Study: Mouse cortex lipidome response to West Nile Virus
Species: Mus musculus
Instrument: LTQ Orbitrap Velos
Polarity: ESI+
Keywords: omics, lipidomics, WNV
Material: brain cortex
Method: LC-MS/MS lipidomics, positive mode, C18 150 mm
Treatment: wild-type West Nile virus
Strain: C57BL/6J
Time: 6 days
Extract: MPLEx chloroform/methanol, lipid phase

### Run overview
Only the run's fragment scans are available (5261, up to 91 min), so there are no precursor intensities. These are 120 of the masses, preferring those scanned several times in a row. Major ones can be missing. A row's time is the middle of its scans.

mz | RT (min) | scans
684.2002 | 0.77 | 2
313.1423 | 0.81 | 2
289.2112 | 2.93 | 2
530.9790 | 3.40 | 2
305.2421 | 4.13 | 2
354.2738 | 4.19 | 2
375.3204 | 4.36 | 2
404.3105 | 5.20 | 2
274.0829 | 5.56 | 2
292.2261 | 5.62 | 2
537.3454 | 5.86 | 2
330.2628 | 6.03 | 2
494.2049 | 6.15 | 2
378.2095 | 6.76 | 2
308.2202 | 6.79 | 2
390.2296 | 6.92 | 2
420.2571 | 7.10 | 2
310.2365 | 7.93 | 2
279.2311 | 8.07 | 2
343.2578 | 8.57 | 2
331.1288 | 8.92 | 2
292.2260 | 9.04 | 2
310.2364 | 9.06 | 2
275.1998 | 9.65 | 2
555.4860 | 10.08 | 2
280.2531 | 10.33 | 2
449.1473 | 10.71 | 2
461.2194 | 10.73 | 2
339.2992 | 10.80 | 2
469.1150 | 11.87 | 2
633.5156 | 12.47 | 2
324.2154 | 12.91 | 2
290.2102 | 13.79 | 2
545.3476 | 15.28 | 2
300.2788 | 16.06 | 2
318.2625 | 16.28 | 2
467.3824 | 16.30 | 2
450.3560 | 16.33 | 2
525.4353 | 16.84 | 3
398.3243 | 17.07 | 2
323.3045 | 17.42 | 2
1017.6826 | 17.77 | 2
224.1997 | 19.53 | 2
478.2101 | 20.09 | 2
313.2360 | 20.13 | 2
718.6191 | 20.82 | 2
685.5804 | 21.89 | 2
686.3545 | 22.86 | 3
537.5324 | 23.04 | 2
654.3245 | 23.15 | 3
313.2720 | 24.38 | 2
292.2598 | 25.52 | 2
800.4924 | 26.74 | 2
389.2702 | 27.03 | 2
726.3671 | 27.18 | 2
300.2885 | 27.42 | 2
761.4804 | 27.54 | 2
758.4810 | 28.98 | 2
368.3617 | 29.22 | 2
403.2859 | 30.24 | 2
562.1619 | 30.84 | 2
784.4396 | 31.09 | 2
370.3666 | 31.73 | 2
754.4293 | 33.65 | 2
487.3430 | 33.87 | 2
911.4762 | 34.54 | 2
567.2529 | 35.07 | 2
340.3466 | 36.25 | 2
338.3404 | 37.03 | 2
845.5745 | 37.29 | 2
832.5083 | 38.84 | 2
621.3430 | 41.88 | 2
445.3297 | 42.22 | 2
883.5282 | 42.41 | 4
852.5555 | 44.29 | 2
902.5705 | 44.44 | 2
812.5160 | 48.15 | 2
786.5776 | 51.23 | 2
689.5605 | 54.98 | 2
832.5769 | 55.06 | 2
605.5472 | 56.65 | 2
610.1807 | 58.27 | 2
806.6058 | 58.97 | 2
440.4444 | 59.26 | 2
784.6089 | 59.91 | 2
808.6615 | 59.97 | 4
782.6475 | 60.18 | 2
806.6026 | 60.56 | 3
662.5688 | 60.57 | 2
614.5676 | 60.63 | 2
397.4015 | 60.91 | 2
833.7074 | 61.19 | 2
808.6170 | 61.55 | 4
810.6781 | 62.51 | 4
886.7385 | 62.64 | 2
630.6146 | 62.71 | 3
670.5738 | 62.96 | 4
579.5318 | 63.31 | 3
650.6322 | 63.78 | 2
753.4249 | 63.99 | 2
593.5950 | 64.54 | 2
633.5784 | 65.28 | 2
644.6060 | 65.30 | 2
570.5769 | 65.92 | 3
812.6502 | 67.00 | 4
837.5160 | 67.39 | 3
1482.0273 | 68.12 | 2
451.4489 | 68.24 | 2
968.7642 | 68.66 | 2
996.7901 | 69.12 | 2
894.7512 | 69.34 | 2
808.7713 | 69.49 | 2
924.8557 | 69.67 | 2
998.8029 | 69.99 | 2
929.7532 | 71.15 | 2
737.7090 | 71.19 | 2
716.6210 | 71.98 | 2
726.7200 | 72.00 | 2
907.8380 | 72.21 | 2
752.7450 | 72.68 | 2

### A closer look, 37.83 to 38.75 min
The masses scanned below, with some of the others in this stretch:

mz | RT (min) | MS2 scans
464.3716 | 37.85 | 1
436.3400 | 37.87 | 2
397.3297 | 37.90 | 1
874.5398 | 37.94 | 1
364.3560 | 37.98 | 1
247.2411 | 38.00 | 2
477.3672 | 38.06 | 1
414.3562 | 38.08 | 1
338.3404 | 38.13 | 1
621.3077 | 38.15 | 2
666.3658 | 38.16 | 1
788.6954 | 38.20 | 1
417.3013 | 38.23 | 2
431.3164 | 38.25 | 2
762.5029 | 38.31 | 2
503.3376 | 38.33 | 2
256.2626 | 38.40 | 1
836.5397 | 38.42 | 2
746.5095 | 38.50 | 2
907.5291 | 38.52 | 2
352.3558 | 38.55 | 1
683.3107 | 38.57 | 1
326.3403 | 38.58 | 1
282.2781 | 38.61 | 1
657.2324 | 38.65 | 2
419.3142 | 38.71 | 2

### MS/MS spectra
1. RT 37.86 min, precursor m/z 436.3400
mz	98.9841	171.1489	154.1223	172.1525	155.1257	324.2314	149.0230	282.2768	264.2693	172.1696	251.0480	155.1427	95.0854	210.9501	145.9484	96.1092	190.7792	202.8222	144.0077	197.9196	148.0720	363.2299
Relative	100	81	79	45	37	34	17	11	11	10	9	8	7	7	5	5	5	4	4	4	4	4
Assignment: Ion formula probably C26H46NO4+. A better scan would help confirm this.

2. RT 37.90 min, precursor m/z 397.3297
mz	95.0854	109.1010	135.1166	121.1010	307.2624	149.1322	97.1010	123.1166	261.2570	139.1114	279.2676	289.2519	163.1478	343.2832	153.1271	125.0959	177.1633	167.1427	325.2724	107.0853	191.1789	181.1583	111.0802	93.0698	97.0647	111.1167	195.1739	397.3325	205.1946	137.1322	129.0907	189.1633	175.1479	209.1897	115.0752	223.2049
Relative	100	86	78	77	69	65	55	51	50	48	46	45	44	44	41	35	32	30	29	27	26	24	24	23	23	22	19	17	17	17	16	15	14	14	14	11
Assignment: Ion formula probably C24H45O4+. Confidence 0.78.
Fragment ions:
  397.3325: precursor
  343.2832: C20H39O4+ loss of C4H6
  325.2724: C20H37O3+ loss of C4H8O
  307.2624: C20H35O2+ loss of C4H10O2
  279.2676: C19H35O+
  261.2570: C19H33+
  223.2049: C15H27O+
  209.1897: C14H25O+
  205.1946: C15H25+
  195.1739: C13H23O+
  191.1789: C14H23+
  189.1633: C14H21+
  181.1583: C12H21O+
  177.1633: C13H21+
  175.1479: C13H19+
  167.1427: C11H19O+
  163.1478: C12H19+
  153.1271: C10H17O+
  149.1322: C11H17+
  139.1114: C9H15O+
  137.1322: C10H17+
  135.1166: C10H15+
  129.0907: C7H13O2+
  125.0959: C8H13O+
  123.1166: C9H15+
  121.1010: C9H13+
  115.0752: C6H11O2+
  111.1167: C8H15+
  111.0802: C7H11O+
  109.1010: C8H13+
  107.0853: C8H11+
  97.1010: C7H13+
  97.0647: C6H9O+
  95.0854: C7H11+
  93.0698: C7H9+

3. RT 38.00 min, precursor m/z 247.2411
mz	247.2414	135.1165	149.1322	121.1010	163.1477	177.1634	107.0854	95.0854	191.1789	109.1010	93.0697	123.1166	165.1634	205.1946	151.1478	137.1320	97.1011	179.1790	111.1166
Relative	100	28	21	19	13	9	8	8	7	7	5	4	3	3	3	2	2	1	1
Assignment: Ion formula C18H31+; adduct and structure open. Confidence 1.00.
Fragment ions:
  247.2414: precursor
  205.1946: C15H25+ loss of C3H6
  191.1789: C14H23+ loss of C4H8
  177.1634: C13H21+ loss of C5H10
  165.1634: C12H21+ loss of C6H10
  163.1477: C12H19+ loss of C6H12
  151.1478: C11H19+ loss of C7H12
  149.1322: C11H17+ loss of C7H14
  137.1320: C10H17+
  135.1165: C10H15+
  123.1166: C9H15+
  121.1010: C9H13+
  109.1010: C8H13+
  107.0854: C8H11+
  97.1011: C7H13+
  95.0854: C7H11+
  93.0697: C7H9+

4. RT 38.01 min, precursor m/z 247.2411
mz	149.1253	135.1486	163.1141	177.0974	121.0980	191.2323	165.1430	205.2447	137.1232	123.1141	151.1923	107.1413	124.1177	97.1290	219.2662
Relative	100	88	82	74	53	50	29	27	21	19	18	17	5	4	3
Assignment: Ion formula C18H31+; adduct and structure open. A better scan would help confirm this. Some main peaks are unassigned, so the spectrum may be mixed.

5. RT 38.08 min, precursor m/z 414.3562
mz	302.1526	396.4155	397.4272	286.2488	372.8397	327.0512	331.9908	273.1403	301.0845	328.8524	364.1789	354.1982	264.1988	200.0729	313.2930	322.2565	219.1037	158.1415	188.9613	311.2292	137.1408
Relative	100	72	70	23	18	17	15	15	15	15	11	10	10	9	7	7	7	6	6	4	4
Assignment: Ion formula probably C24H48NO4+.

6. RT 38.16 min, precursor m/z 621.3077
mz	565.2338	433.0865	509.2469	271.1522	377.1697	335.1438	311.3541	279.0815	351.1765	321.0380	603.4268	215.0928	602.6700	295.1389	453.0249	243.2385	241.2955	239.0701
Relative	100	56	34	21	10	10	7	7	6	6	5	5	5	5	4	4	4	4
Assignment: Ion formula C33H51O7P2+; adduct and structure open. A better scan would help confirm this.

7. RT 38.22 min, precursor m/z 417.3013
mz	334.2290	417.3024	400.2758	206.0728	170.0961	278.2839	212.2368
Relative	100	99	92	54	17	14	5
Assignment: Precursor loses NH3 to 400.2758. Low-mass fragments fit 170.0961 C12H12N+. Formula candidates: C26H42ClN2+, score 0.46. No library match.

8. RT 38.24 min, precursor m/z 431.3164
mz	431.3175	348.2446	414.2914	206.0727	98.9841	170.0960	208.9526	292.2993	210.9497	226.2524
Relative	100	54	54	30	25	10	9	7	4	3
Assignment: Precursor loses NH3 to 414.2914. Low-mass fragments fit 170.0960 C12H12N+. Formula candidates: C27H44ClN2+, score 0.32. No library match.

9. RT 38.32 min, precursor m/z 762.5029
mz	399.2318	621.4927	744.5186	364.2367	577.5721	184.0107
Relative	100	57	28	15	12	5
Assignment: Ion formula C43H73NO8P+; adduct and structure open. A better scan would help confirm this. Confidence 0.94.
Fragment ions:
  577.5721: C42H73+
  399.2318: C28H31O2+

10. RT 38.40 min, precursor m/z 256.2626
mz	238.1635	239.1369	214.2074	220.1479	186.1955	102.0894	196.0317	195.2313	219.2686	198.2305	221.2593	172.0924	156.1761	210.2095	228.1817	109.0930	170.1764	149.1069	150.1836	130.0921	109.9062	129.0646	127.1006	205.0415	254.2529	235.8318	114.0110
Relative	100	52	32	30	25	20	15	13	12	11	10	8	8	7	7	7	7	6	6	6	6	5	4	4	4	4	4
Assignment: Ion formula probably C16H34NO+.

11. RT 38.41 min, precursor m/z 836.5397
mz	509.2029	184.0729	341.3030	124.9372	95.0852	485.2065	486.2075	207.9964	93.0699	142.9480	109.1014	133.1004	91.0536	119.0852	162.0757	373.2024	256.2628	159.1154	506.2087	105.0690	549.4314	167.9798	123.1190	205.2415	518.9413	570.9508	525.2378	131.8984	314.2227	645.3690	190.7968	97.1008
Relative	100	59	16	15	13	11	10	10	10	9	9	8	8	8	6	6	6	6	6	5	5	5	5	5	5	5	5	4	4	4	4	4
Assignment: Ion formula probably C46H79NO10P+. Some main peaks are unassigned, so the spectrum may be mixed.

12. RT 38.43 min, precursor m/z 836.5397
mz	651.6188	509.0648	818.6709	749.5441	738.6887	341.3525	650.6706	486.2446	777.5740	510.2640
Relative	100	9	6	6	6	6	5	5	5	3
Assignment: Ion formula probably C46H79NO10P+. A better scan would help confirm this. Some main peaks are unassigned, so the spectrum may be mixed.

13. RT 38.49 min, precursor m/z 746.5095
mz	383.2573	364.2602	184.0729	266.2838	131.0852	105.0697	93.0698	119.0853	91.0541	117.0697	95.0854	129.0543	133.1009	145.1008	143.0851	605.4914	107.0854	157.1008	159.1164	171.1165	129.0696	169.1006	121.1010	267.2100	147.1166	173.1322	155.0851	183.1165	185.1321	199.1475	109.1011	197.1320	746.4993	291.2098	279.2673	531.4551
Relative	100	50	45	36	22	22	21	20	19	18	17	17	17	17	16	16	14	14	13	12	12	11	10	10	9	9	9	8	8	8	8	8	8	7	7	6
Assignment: Ion formula probably C43H73NO7P+. Confidence 0.68.
Fragment ions:
  605.4914: C41H65O3+
  383.2573: C25H35O3+
  364.2602: C18H39NO4P+
  291.2098: C22H27+
  279.2673: C19H35O+
  267.2100: C20H27+
  266.2838: C18H36N+
  199.1475: C15H19+
  197.1320: C15H17+
  185.1321: C14H17+
  184.0729: C5H15NO4P+
  183.1165: C14H15+
  173.1322: C13H17+
  171.1165: C13H15+
  169.1006: C13H13+
  159.1164: C12H15+
  157.1008: C12H13+
  155.0851: C12H11+
  147.1166: C11H15+
  145.1008: C11H13+
  143.0851: C11H11+
  133.1009: C10H13+
  131.0852: C10H11+
  129.0696: C10H9+
  129.0543: C6H9O3+
  121.1010: C9H13+
  119.0853: C9H11+
  117.0697: C9H9+
  109.1011: C8H13+
  107.0854: C8H11+
  105.0697: C8H9+
  95.0854: C7H11+
  93.0698: C7H9+
  91.0541: C7H7+

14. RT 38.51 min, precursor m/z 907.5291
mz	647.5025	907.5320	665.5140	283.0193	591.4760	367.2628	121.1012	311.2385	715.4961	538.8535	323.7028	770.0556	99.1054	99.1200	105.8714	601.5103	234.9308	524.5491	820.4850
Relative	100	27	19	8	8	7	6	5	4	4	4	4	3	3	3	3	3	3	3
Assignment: Ion formula probably C49H80O13P+. Confidence 0.73.
Fragment ions:
  907.5320: precursor
  665.5140: C43H69O5+
  367.2628: C25H35O2+
  283.0193: C8H12O9P+
  121.1012: C9H13+

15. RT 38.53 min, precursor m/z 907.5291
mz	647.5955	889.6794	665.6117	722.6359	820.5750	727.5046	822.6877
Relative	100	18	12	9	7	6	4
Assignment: Ion formula probably C49H80O13P+. A better scan would help confirm this. Some main peaks are unassigned, so the spectrum may be mixed.

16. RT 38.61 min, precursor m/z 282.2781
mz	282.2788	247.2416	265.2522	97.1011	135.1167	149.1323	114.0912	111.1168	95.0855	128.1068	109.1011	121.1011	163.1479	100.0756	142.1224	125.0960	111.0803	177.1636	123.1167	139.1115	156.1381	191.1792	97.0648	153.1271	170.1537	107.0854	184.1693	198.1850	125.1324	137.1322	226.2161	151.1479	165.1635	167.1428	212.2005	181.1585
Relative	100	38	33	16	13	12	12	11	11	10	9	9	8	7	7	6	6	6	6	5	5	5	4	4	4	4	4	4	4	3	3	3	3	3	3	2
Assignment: Tentatively the lipid FA 18:1 amide (C18H35NO, [M+H]+). Confidence 0.50.
Fragment ions:
  282.2788: precursor
  265.2522: C18H33O+ loss of NH3
  247.2416: C18H31+ loss of H2O + NH3
  226.2161: C14H28NO+ loss of C4H8
  212.2005: C13H26NO+ loss of C5H10
  198.1850: C12H24NO+ loss of C6H12
  184.1693: C11H22NO+ loss of C7H14
  181.1585: C12H21O+
  170.1537: C10H20NO+
  167.1428: C11H19O+
  165.1635: C12H21+
  156.1381: C9H18NO+
  153.1271: C10H17O+
  151.1479: C11H19+
  149.1323: C11H17+
  142.1224: C8H16NO+
  139.1115: C9H15O+
  137.1322: C10H17+
  135.1167: C10H15+
  128.1068: C7H14NO+
  125.1324: C9H17+
  125.0960: C8H13O+
  123.1167: C9H15+
  121.1011: C9H13+
  114.0912: C6H12NO+
  111.1168: C8H15+
  111.0803: C7H11O+
  109.1011: C8H13+
  107.0854: C8H11+
  100.0756: C5H10NO+
  97.1011: C7H13+
  97.0648: C6H9O+
  95.0855: C7H11+

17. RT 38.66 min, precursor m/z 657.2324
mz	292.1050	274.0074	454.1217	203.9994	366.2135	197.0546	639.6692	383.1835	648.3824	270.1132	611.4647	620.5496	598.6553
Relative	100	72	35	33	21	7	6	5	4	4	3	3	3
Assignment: Ion formula probably C25H41N2O18+. Confidence 0.66. Likely class: Organooxygen compounds.
Fragment ions:
  383.1835: C23H27O5+
  292.1050: C14H16N2O5+•
  274.0074: C8H6N2O9+•
  270.1132: C16H16NO3+
  197.0546: C8H9N2O4+

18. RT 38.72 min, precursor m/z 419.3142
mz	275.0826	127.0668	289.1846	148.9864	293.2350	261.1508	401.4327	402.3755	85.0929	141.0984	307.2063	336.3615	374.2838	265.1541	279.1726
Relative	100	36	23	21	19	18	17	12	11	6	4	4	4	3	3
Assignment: Ion formula C26H43O4+; adduct and structure open. A better scan would help confirm this. Some main peaks are unassigned, so the spectrum may be mixed.

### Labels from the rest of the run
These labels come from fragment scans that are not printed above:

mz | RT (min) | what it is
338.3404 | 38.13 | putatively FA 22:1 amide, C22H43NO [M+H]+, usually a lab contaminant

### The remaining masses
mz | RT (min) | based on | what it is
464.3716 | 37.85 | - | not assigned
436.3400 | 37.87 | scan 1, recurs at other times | tentatively C26H46NO4+ (perhaps background, or a peak's tail)
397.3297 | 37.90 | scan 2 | tentatively C24H45O4+
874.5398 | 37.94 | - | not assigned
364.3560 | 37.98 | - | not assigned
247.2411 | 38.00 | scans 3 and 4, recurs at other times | C18H31+ (perhaps background, or a peak's tail)
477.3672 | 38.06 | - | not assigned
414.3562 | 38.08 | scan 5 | tentatively C24H48NO4+
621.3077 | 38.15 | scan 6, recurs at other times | probably C33H51O7P2+ (perhaps background, or a peak's tail)
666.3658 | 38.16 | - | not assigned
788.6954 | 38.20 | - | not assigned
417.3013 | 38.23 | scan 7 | not assigned
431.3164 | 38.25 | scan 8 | not assigned
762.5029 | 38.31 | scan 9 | probably C43H73NO8P+
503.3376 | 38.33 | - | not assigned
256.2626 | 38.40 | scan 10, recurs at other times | tentatively C16H34NO+ (perhaps background, or a peak's tail)
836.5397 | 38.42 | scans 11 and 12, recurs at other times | tentatively C46H79NO10P+ (the spectrum may be mixed) (perhaps background, or a peak's tail)
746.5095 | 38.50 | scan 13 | tentatively C43H73NO7P+
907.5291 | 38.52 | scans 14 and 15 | tentatively C49H80O13P+
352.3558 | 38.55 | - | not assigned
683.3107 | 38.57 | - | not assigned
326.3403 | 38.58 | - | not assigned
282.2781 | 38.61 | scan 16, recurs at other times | tentatively FA 18:1 amide, C18H35NO [M+H]+, usually a lab contaminant (perhaps background, or a peak's tail)
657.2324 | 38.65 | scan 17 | tentatively C25H41N2O18+
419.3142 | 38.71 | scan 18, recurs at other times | probably C26H43O4+ (the spectrum may be mixed) (perhaps background, or a peak's tail)